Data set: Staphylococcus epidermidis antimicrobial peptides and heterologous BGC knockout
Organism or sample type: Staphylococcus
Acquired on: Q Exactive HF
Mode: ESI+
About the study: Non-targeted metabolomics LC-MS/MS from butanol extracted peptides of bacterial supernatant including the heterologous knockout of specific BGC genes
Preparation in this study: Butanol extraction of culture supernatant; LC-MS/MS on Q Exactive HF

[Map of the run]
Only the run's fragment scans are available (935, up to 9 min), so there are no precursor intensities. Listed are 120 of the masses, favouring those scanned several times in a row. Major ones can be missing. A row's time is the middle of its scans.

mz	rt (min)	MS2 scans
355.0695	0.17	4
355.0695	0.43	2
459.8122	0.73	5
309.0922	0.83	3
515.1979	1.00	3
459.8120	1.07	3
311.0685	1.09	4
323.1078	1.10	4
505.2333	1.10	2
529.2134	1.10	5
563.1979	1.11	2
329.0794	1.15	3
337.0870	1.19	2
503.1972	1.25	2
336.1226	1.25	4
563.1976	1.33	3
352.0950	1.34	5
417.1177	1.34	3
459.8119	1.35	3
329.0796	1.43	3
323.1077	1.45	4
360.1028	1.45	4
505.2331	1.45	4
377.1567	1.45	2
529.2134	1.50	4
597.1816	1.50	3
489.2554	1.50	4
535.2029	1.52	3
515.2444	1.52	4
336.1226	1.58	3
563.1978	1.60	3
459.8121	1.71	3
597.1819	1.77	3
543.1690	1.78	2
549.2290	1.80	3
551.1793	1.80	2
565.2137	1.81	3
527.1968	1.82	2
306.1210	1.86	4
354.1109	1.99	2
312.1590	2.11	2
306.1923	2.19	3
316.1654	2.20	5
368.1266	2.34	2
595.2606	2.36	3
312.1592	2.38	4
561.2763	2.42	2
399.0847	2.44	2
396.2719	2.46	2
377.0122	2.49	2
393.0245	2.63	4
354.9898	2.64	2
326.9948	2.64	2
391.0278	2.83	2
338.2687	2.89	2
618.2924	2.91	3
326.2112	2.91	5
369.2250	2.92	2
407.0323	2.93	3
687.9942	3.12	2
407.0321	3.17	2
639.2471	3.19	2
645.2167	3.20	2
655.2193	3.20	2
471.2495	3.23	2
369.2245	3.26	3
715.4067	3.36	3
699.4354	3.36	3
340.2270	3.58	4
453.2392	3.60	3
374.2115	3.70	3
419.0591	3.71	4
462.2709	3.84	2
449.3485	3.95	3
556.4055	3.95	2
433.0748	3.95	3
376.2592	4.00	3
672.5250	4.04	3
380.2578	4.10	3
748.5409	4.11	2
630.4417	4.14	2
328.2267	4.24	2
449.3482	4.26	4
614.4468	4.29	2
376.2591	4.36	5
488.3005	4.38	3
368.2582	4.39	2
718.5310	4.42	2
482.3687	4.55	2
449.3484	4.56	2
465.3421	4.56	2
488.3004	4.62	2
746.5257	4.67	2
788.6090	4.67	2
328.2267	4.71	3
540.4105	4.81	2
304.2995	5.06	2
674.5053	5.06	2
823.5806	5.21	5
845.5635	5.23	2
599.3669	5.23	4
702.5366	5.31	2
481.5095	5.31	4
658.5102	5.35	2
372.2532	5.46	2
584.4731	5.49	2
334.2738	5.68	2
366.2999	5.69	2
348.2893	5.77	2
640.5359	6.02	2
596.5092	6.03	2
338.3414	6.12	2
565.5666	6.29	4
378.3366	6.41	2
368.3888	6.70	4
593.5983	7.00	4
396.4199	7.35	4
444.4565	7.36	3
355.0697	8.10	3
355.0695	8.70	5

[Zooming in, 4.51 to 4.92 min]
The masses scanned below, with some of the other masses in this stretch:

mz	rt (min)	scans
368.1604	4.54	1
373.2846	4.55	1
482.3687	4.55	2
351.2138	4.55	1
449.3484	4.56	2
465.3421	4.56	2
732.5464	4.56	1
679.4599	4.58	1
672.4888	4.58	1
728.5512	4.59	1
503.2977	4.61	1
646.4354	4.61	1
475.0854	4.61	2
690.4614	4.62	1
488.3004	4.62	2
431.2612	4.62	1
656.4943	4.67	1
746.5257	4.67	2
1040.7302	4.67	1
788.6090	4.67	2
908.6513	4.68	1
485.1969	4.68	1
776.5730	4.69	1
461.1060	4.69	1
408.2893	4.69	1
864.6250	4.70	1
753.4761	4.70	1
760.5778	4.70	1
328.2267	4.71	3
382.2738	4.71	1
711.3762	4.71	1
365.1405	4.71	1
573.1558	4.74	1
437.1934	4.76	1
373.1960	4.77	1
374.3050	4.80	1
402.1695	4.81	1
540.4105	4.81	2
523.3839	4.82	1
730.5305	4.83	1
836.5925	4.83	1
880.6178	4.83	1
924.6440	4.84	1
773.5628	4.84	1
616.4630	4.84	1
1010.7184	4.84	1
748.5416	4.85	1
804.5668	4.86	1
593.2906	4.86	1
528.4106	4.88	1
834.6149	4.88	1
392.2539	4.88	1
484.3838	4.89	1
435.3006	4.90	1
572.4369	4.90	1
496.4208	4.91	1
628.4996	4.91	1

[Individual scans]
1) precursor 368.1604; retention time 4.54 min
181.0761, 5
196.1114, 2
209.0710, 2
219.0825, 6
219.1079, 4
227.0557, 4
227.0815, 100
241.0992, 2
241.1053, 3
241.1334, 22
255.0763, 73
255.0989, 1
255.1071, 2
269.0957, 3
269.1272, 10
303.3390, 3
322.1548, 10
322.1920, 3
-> Ion C20H22N3O4+, likely [M+H]+ of C20H21N3O4; structure open. (p = 0.97).
Candidates for C20H21N3O4 [M+H]+, with the chance of each:
CC(=O)c1nc(C(=O)NC(CC(C)C)C(=O)O)cc2c1[nH]c1ccccc12 (in silico) 0.09
CCC(C)C(NC(=O)c1cc2c([nH]c3ccccc32)c(C(C)=O)n1)C(=O)O (in silico) 0.03
not listed 0.88
Peak assignments:
181.0761 = C12H9N2+
227.0815 = C13H11N2O2+
241.1334 = C15H17N2O+
255.0763 = C14H11N2O3+

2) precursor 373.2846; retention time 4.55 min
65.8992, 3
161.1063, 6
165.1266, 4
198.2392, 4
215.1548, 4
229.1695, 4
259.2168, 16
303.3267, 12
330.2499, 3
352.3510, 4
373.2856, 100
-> Ion formula probably C23H37N2O2+.

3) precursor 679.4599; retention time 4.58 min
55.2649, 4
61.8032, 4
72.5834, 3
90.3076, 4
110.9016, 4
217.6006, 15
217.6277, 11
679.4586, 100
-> The ion is C33H68NaO12+. Another ion of the same compound would help confirm this.

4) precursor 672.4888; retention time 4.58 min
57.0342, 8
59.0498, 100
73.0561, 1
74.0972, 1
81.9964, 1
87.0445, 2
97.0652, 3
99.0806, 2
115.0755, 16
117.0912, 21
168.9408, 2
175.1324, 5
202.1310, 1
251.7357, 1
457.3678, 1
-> Ion C33H70NO12+, likely [M+NH4]+ of C33H66O12; structure open. (p = 0.97). Likely class: Organooxygen compounds.
Candidates for C33H66O12 [M+NH4]+, with the chance of each:
CC(O)COC(C)COC(C)COC(C)COC(C)COC(C)COC(C)COC(C)COC(C)COC(C)COCC1CO1 (in silico) 0.08
CC(CO)OCC(C)OCC(C)OCC(C)OCC(C)OCC(C)OCC(C)OCC(C)OCC(C)OCC(C)OCC1CO1 (in silico) 0.03
not listed 0.89
Peak assignments:
57.0342 = C3H5O+
59.0498 = C3H7O+
115.0755 = C6H11O2+
117.0912 = C6H13O2+
175.1324 = C9H19O3+

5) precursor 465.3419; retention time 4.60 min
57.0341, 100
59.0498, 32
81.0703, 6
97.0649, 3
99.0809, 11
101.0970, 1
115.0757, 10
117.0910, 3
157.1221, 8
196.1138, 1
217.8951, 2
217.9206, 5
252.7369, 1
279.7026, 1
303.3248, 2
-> The ion is C24H49O8+. (p = 0.99). Likely class: Organooxygen compounds.
Peak assignments:
57.0341 = C3H5O+
59.0498 = C3H7O+
81.0703 = C6H9+
99.0809 = C6H11O+
115.0757 = C6H11O2+
157.1221 = C9H17O2+

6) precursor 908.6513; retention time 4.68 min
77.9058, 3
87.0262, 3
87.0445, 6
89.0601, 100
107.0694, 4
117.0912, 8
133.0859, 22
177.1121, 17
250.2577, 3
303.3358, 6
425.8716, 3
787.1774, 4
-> Ion C44H94NO17+, likely [M+NH4]+ of C44H90O17; structure open. (p = 0.92). Likely class: Organooxygen compounds.
Peak assignments:
87.0445 = C4H7O2+
89.0601 = C4H9O2+
117.0912 = C6H13O2+
133.0859 = C6H13O3+
177.1121 = C8H17O4+

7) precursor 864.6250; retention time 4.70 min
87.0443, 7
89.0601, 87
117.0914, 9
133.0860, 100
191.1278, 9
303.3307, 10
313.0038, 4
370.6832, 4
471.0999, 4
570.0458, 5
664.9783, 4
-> Ion formula probably C42H90NO16+. (p = 0.67).
Candidates for C42H86O16 [M+NH4]+, with the chance of each:
CCCCCCCCCCCCOCCOCCOCCOCCOCCOCCOCCOCCOCCOCCOCCOCCOCCOCCOCCO 0.52
not listed 0.48
Peak assignments:
87.0443 = C4H7O2+
89.0601 = C4H9O2+
117.0914 = C6H13O2+
133.0860 = C6H13O3+
191.1278 = C9H19O4+

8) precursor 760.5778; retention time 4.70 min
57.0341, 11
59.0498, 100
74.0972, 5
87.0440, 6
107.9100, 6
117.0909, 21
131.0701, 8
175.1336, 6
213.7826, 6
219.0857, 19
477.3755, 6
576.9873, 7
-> Ion formula probably C38H82NO13+. This spectrum alone may not be enough to confirm it. (p = 0.55).
Candidates for C38H78O13 [M+NH4]+, with the chance of each:
CCCCCCCCCCCCCCOCCOCCOCCOCCOCCOCCOCCOCCOCCOCCOCCOCCO 0.17
not listed 0.83
Peak assignments:
57.0341 = C3H5O+
59.0498 = C3H7O+
87.0440 = C4H7O2+
117.0909 = C6H13O2+
131.0701 = C6H11O3+
175.1336 = C9H19O3+

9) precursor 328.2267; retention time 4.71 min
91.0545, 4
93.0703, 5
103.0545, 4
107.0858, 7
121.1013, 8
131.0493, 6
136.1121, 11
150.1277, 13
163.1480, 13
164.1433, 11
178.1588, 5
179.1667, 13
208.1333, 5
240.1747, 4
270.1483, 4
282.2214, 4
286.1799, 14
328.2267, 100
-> Ion C21H30NO2+, likely [M+H]+ of C21H29NO2; structure open. (p = 0.87). Likely class: Carboxylic acids and derivatives.
Peak assignments:
91.0545 = C7H7+
93.0703 = C7H9+
103.0545 = C8H7+
107.0858 = C8H11+
121.1013 = C9H13+
131.0493 = C9H7O+
136.1121 = C9H14N+
150.1277 = C10H16N+
163.1480 = C12H19+
164.1433 = C11H18N+
178.1588 = C12H20N+
208.1333 = C12H18NO2+
240.1747 = C17H22N+ loss of C4H8O2
328.2267 = C21H30NO2+ (precursor)

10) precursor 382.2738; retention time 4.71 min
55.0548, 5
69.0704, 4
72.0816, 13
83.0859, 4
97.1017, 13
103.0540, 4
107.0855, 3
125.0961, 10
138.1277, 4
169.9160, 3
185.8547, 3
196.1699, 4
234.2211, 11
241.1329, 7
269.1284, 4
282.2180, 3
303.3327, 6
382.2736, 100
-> Ion C25H36NO2+, likely [M+H]+ of C25H35NO2; structure open. (p = 0.77).
Peak assignments:
55.0548 = C4H7+
69.0704 = C5H9+
72.0816 = C4H10N+
83.0859 = C6H11+
97.1017 = C7H13+
103.0540 = C8H7+
107.0855 = C8H11+
125.0961 = C8H13O+
138.1277 = C9H16N+
196.1699 = C12H22NO+
382.2736 = C25H36NO2+ (precursor)

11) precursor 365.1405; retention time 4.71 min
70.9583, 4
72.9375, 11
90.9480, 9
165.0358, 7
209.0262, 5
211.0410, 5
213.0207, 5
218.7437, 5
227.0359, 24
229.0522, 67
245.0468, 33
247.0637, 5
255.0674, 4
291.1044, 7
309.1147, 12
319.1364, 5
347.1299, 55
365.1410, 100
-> Probably not a sample metabolite as such: iron adduct ion, FeC18H29O4+. (p = 0.85)

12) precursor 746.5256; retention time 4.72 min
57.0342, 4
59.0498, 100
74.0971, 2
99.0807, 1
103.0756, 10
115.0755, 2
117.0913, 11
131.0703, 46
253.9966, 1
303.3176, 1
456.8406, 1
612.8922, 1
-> Ion C36H76NO14+, likely [M+NH4]+ of C36H72O14; structure open. (p = 0.93). Likely class: Organooxygen compounds.
Candidates for C36H72O14 [M+NH4]+, with the chance of each:
CC(O)COC(C)COC(C)COC(C)COC(C)COC(C)COC(C)COC(C)COC(C)COC(C)COC(C)COCCC(=O)O 0.16
not listed 0.84
Peak assignments:
59.0498 = C3H7O+
103.0756 = C5H11O2+
117.0913 = C6H13O2+
131.0703 = C6H11O3+

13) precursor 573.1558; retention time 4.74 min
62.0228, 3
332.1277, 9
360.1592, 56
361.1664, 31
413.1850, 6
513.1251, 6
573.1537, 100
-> Formula C23H27F2N4O9P ([M+H]+), rings plus double bonds: 12. No structure assigned.
Peak assignments:
413.1850 = C18H26FN4O6+
513.1251 = C22H24F2N2O8P+ loss of CH4N2O
573.1537 = C23H28F2N4O9P+ (precursor)

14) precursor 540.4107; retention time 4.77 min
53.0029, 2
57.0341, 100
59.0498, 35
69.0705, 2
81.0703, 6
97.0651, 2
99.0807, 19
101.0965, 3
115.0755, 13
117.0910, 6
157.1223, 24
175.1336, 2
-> Ion C27H58NO9+, likely [M+NH4]+ of C27H54O9; structure open. (p = 0.90). Likely class: Organooxygen compounds.
Candidates for C27H54O9 [M+NH4]+, with the chance of each:
C=CCOCC(C)OCC(C)OCC(C)OCC(C)OCC(C)OCC(C)OCC(C)OCC(C)O (in silico) 0.19
C=CCOC(C)COC(C)COC(C)COC(C)COC(C)COC(C)COC(C)COC(C)CO (in silico) 0.03
not listed 0.78
Peak assignments:
57.0341 = C3H5O+
59.0498 = C3H7O+
81.0703 = C6H9+
99.0807 = C6H11O+
115.0755 = C6H11O2+
117.0910 = C6H13O2+
157.1223 = C9H17O2+

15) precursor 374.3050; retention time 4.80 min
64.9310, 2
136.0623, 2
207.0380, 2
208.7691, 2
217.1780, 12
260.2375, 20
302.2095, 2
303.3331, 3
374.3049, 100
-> Ion formula probably C24H40NO2+. (p = 0.56).
Peak assignments:
260.2375 = C18H30N+
374.3049 = C24H40NO2+ (precursor)

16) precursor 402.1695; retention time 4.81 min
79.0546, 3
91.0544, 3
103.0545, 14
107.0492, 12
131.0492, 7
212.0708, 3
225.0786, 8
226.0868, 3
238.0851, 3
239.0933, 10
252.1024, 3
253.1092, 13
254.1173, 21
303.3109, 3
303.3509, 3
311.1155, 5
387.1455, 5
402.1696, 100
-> The ion is C25H24NO4+. (p = 0.99).
Peak assignments:
79.0546 = C6H7+
91.0544 = C7H7+
103.0545 = C8H7+
107.0492 = C7H7O+
131.0492 = C9H7O+
212.0708 = C13H10NO2+
225.0786 = C14H11NO2+•
226.0868 = C14H12NO2+
252.1024 = C16H14NO2+
254.1173 = C16H16NO2+
311.1155 = C18H17NO4+•
402.1696 = C25H24NO4+ (precursor)

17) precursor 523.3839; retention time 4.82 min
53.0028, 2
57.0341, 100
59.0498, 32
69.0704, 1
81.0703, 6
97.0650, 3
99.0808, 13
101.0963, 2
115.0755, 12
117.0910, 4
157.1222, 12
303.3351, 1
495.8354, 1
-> Appears at about the same time as scan 14, and the two masses fit one molecule, C27H54O9, as [M+NH4]+ there and [M+H]+ here. So this ion is probably C27H55O9+.
Peak assignments:
57.0341 = C3H5O+
59.0498 = C3H7O+
81.0703 = C6H9+
99.0808 = C6H11O+
115.0755 = C6H11O2+
157.1222 = C9H17O2+

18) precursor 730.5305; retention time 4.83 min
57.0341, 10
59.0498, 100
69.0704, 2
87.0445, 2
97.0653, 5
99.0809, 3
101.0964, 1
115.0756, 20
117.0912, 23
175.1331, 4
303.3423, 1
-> Ion formula probably C36H76NO13+. (p = 0.67).
Candidates for C36H72O13 [M+NH4]+, with the chance of each:
CC(O)COC(C)COC(C)COC(C)COC(C)COC(C)COC(C)COC(C)COC(C)COC(C)COC(C)COCC1CO1 (in silico) 0.12
not listed 0.88
Peak assignments:
57.0341 = C3H5O+
59.0498 = C3H7O+
97.0653 = C6H9O+
115.0756 = C6H11O2+
117.0912 = C6H13O2+

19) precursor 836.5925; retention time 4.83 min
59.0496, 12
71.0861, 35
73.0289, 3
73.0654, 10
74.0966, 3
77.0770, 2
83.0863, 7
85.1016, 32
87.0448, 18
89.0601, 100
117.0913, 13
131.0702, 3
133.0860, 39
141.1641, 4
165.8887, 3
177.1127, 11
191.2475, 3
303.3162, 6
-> Ion C40H86NO16+, likely [M+NH4]+ of C40H82O16; structure open. (p = 0.90). Likely class: Organooxygen compounds.
Candidates for C40H82O16 [M+NH4]+, with the chance of each:
CCCCCCCCCCOCCOCCOCCOCCOCCOCCOCCOCCOCCOCCOCCOCCOCCOCCOCCO 0.48
not listed 0.52
Peak assignments:
59.0496 = C3H7O+
71.0861 = C5H11+
73.0654 = C4H9O+
83.0863 = C6H11+
85.1016 = C6H13+
87.0448 = C4H7O2+
89.0601 = C4H9O2+
117.0913 = C6H13O2+
133.0860 = C6H13O3+
177.1127 = C8H17O4+

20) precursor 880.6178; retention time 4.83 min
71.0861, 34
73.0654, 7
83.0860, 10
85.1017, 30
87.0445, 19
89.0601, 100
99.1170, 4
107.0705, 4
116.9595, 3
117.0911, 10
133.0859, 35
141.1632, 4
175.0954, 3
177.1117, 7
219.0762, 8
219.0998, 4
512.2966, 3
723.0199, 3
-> Ion C42H90NO17+, likely [M+NH4]+ of C42H86O17; structure open. (p = 0.78).
Peak assignments:
71.0861 = C5H11+
73.0654 = C4H9O+
83.0860 = C6H11+
85.1017 = C6H13+
87.0445 = C4H7O2+
89.0601 = C4H9O2+
117.0911 = C6H13O2+
133.0859 = C6H13O3+
177.1117 = C8H17O4+

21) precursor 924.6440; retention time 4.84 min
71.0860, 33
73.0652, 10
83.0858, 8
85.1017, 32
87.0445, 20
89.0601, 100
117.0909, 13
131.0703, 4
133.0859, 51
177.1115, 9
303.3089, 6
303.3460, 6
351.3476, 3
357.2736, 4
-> [M+NH4]+ of C44H90O18; a weak lead is CCCCCCCCCCOCCOCCOCCOCCOCCOCCOCCOCCOCCOCCOCCOCCOCCOCCOCCOCCOCCO or something close to it. (p = 0.52).
Candidates for C44H90O18 [M+NH4]+, with the chance of each:
CCCCCCCCCCOCCOCCOCCOCCOCCOCCOCCOCCOCCOCCOCCOCCOCCOCCOCCOCCOCCO 0.41
not listed 0.59
Peak assignments:
71.0860 = C5H11+
73.0652 = C4H9O+
83.0858 = C6H11+
85.1017 = C6H13+
87.0445 = C4H7O2+
89.0601 = C4H9O2+
117.0909 = C6H13O2+
133.0859 = C6H13O3+

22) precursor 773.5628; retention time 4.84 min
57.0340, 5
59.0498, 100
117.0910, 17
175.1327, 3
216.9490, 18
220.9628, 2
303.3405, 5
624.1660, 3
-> Likely CC(O)COC(C)COC(C)COC(C)COC(C)COC(C)COC(C)COC(C)COC(C)COC(C)COC(C)COC(C)COC(C)CO (C39H80O14, [M+H]+). (p = 0.76). Likely class: Organooxygen compounds.
Candidates for C39H80O14 [M+H]+, with the chance of each:
CC(O)COC(C)COC(C)COC(C)COC(C)COC(C)COC(C)COC(C)COC(C)COC(C)COC(C)COC(C)COC(C)CO 0.76
not listed 0.24
Peak assignments:
57.0340 = C3H5O+
59.0498 = C3H7O+
117.0910 = C6H13O2+

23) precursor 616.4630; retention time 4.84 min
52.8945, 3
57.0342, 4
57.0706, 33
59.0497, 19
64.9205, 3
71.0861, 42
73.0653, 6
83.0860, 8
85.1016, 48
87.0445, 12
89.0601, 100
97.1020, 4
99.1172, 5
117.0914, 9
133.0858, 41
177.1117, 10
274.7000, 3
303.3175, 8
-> Ion C30H66NO11+, likely [M+NH4]+ of C30H62O11; structure open. (p = 0.97). Likely class: Organooxygen compounds.
Candidates for C30H62O11 [M+NH4]+, with the chance of each:
CCCCCCCCCCOCCOCCOCCOCCOCCOCCOCCOCCOCCOCCO 0.46
not listed 0.54
Peak assignments:
57.0342 = C3H5O+
57.0706 = C4H9+
59.0497 = C3H7O+
71.0861 = C5H11+
73.0653 = C4H9O+
83.0860 = C6H11+
85.1016 = C6H13+
87.0445 = C4H7O2+
89.0601 = C4H9O2+
99.1172 = C7H15+
117.0914 = C6H13O2+
133.0858 = C6H13O3+
177.1117 = C8H17O4+

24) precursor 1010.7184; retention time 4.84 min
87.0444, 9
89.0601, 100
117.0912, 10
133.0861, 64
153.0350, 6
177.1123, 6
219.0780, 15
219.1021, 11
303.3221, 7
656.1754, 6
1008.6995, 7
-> Ion formula probably C49H104NO19+. (p = 0.68).
Candidates for C49H100O19 [M+NH4]+, with the chance of each:
CCCCCCCCCCCCCOCCOCCOCCOCCOCCOCCOCCOCCOCCOCCOCCOCCOCCOCCOCCOCCOCCOCCO 0.38
CC(C)CCCCCCCCCCOCCOCCOCCOCCOCCOCCOCCOCCOCCOCCOCCOCCOCCOCCOCCOCCOCCOCCO 0.11
not listed 0.51
Peak assignments:
87.0444 = C4H7O2+
89.0601 = C4H9O2+
117.0912 = C6H13O2+
133.0861 = C6H13O3+
177.1123 = C8H17O4+
219.1021 = C13H15O3+

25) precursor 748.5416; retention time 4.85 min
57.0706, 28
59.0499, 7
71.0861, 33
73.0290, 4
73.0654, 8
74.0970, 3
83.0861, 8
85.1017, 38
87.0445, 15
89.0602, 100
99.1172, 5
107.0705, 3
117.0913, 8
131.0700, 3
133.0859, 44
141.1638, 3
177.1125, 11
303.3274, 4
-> [M+NH4]+ of C36H74O14; a weak lead is CCCCCCCCCCOCCOCCOCCOCCOCCOCCOCCOCCOCCOCCOCCOCCOCCO or something close to it. (p = 0.60). Likely class: Organooxygen compounds.
Peak assignments:
57.0706 = C4H9+
59.0499 = C3H7O+
71.0861 = C5H11+
73.0290 = C3H5O2+
73.0654 = C4H9O+
83.0861 = C6H11+
85.1017 = C6H13+
87.0445 = C4H7O2+
89.0602 = C4H9O2+
99.1172 = C7H15+
117.0913 = C6H13O2+
133.0859 = C6H13O3+
177.1125 = C8H17O4+

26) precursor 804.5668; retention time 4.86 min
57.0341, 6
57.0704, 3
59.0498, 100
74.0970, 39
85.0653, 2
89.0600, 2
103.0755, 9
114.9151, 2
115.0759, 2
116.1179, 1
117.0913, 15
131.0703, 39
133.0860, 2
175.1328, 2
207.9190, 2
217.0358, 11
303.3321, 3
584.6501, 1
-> Fragments with one fitting formula: 131.0703 C6H11O3+, 117.0913 C6H13O2+, 103.0755 C5H11O2+, 74.0970 C4H12N+, 57.0341 C3H5O+.

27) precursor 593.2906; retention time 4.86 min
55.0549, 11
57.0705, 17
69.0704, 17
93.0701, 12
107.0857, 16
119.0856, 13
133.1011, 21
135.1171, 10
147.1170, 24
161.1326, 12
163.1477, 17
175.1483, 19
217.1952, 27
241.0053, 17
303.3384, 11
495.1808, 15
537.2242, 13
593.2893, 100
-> Fragments with one fitting formula: 161.1326 C12H17+, 147.1170 C11H15+, 135.1171 C10H15+, 133.1011 C10H13+, 119.0856 C9H11+, 107.0857 C8H11+, 93.0701 C7H9+, 69.0704 C5H9+, 57.0705 C4H9+, 55.0549 C4H7+.

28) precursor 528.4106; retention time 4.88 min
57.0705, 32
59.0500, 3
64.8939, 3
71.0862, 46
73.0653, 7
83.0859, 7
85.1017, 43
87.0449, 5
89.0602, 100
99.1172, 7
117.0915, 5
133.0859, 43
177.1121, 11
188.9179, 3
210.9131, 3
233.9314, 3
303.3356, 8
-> [M+NH4]+ of C26H54O9; probably CCCCCCCCCCOCCOCCOCCOCCOCCOCCOCCOCCO or a near isomer. (p = 0.71). Likely class: Organooxygen compounds.
Peak assignments:
57.0705 = C4H9+
71.0862 = C5H11+
73.0653 = C4H9O+
83.0859 = C6H11+
85.1017 = C6H13+
87.0449 = C4H7O2+
89.0602 = C4H9O2+
99.1172 = C7H15+
117.0915 = C6H13O2+
133.0859 = C6H13O3+
177.1121 = C8H17O4+

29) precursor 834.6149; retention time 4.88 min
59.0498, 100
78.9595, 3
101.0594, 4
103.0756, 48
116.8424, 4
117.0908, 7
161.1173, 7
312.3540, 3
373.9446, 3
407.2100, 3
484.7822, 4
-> Fragments with one fitting formula: 161.1173 C8H17O3+, 103.0756 C5H11O2+.

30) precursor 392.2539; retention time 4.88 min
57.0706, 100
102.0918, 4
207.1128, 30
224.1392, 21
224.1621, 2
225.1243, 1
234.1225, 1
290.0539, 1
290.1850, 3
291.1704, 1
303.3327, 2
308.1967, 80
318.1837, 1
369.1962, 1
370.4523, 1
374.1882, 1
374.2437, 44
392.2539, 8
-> Ion C21H34N3O4+, likely [M+H]+ of C21H33N3O4; structure open. (p = 0.75).
Candidates for C21H33N3O4 [M+H]+, with the chance of each:
CC(C)(C)C(=O)Nc1cc(NC(=O)C(C)(C)C)c(O)c(NC(=O)C(C)(C)C)c1 (in silico) 0.19
not listed 0.81
Peak assignments:
57.0706 = C4H9+
102.0918 = C5H12NO+
207.1128 = C11H15N2O2+
224.1392 = C11H18N3O2+
308.1967 = C16H26N3O3+ loss of C5H8O
374.2437 = C21H32N3O3+ loss of H2O
392.2539 = C21H34N3O4+ (precursor)

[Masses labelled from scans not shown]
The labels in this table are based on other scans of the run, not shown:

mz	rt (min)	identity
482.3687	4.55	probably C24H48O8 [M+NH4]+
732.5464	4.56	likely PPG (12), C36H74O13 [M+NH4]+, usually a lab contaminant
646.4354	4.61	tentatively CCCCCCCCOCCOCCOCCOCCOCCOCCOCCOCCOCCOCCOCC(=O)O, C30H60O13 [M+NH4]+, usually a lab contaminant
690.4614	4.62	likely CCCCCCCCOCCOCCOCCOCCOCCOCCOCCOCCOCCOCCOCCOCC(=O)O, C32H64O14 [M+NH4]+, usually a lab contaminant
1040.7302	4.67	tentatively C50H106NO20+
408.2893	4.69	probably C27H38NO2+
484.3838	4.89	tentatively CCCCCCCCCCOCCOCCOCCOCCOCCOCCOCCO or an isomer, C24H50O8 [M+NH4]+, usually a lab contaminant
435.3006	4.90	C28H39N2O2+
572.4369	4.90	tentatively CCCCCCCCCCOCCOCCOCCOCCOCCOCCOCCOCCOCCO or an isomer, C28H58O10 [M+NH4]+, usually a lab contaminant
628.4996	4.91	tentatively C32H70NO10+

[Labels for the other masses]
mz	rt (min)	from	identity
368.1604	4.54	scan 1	probably C20H21N3O4 [M+H]+
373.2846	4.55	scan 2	tentatively C23H37N2O2+
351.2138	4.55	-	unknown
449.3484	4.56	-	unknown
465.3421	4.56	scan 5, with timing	probably [M+H]+ of the molecule that gives 482.3687 (C24H48O8)
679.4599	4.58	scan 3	probably C33H68NaO12+
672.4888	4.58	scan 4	probably C33H66O12 [M+NH4]+
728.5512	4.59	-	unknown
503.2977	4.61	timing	probably [M+K]+ of the molecule that gives 482.3687 (C24H48O8)
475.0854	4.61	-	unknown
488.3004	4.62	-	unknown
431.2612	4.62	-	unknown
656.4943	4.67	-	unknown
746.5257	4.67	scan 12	probably C36H72O14 [M+NH4]+
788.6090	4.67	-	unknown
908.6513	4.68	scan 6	probably C44H90O17 [M+NH4]+
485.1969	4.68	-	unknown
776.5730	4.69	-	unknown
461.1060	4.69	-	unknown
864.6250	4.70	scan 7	tentatively C42H90NO16+
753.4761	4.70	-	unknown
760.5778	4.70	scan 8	tentatively C38H82NO13+
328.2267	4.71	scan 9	probably C21H29NO2 [M+H]+
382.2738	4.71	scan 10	probably C25H35NO2 [M+H]+
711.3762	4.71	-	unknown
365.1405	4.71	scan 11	probably an iron adduct ion
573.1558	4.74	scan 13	probably C23H27F2N4O9P [M+H]+
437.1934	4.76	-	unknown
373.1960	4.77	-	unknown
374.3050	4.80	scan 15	tentatively C24H40NO2+
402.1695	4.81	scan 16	C25H24NO4+
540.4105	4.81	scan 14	probably C27H54O9 [M+NH4]+
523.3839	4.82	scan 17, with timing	probably [M+H]+ of the molecule that gives 540.4105 (C27H54O9)
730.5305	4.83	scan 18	tentatively C36H76NO13+
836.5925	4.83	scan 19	probably C40H82O16 [M+NH4]+
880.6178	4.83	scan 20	probably C42H86O17 [M+NH4]+
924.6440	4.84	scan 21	tentatively CCCCCCCCCCOCCOCCOCCOCCOCCOCCOCCOCCOCCOCCOCCOCCOCCOCCOCCOCCOCCO or an isomer, C44H90O18 [M+NH4]+, usually a lab contaminant
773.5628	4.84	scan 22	likely CC(O)COC(C)COC(C)COC(C)COC(C)COC(C)COC(C)COC(C)COC(C)COC(C)COC(C)COC(C)COC(C)CO, C39H80O14 [M+H]+, usually a lab contaminant
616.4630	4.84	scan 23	probably C30H62O11 [M+NH4]+
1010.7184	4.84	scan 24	tentatively C49H104NO19+
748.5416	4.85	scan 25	tentatively CCCCCCCCCCOCCOCCOCCOCCOCCOCCOCCOCCOCCOCCOCCOCCOCCO or an isomer, C36H74O14 [M+NH4]+, usually a lab contaminant
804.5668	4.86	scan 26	unknown
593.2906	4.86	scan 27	unknown
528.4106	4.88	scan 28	likely CCCCCCCCCCOCCOCCOCCOCCOCCOCCOCCOCCO or an isomer, C26H54O9 [M+NH4]+, usually a lab contaminant
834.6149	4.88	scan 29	unknown
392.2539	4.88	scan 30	probably C21H33N3O4 [M+H]+
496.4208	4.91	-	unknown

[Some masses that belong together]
- At 4.55 min, 3 masses probably come from one molecule, C24H48O8: 482.3687 [M+NH4]+, 465.3421 [M+H]+ and 503.2977 [M+K]+.
- At 4.81 min, 2 masses probably come from one molecule, C27H54O9: 540.4105 [M+NH4]+ and 523.3839 [M+H]+.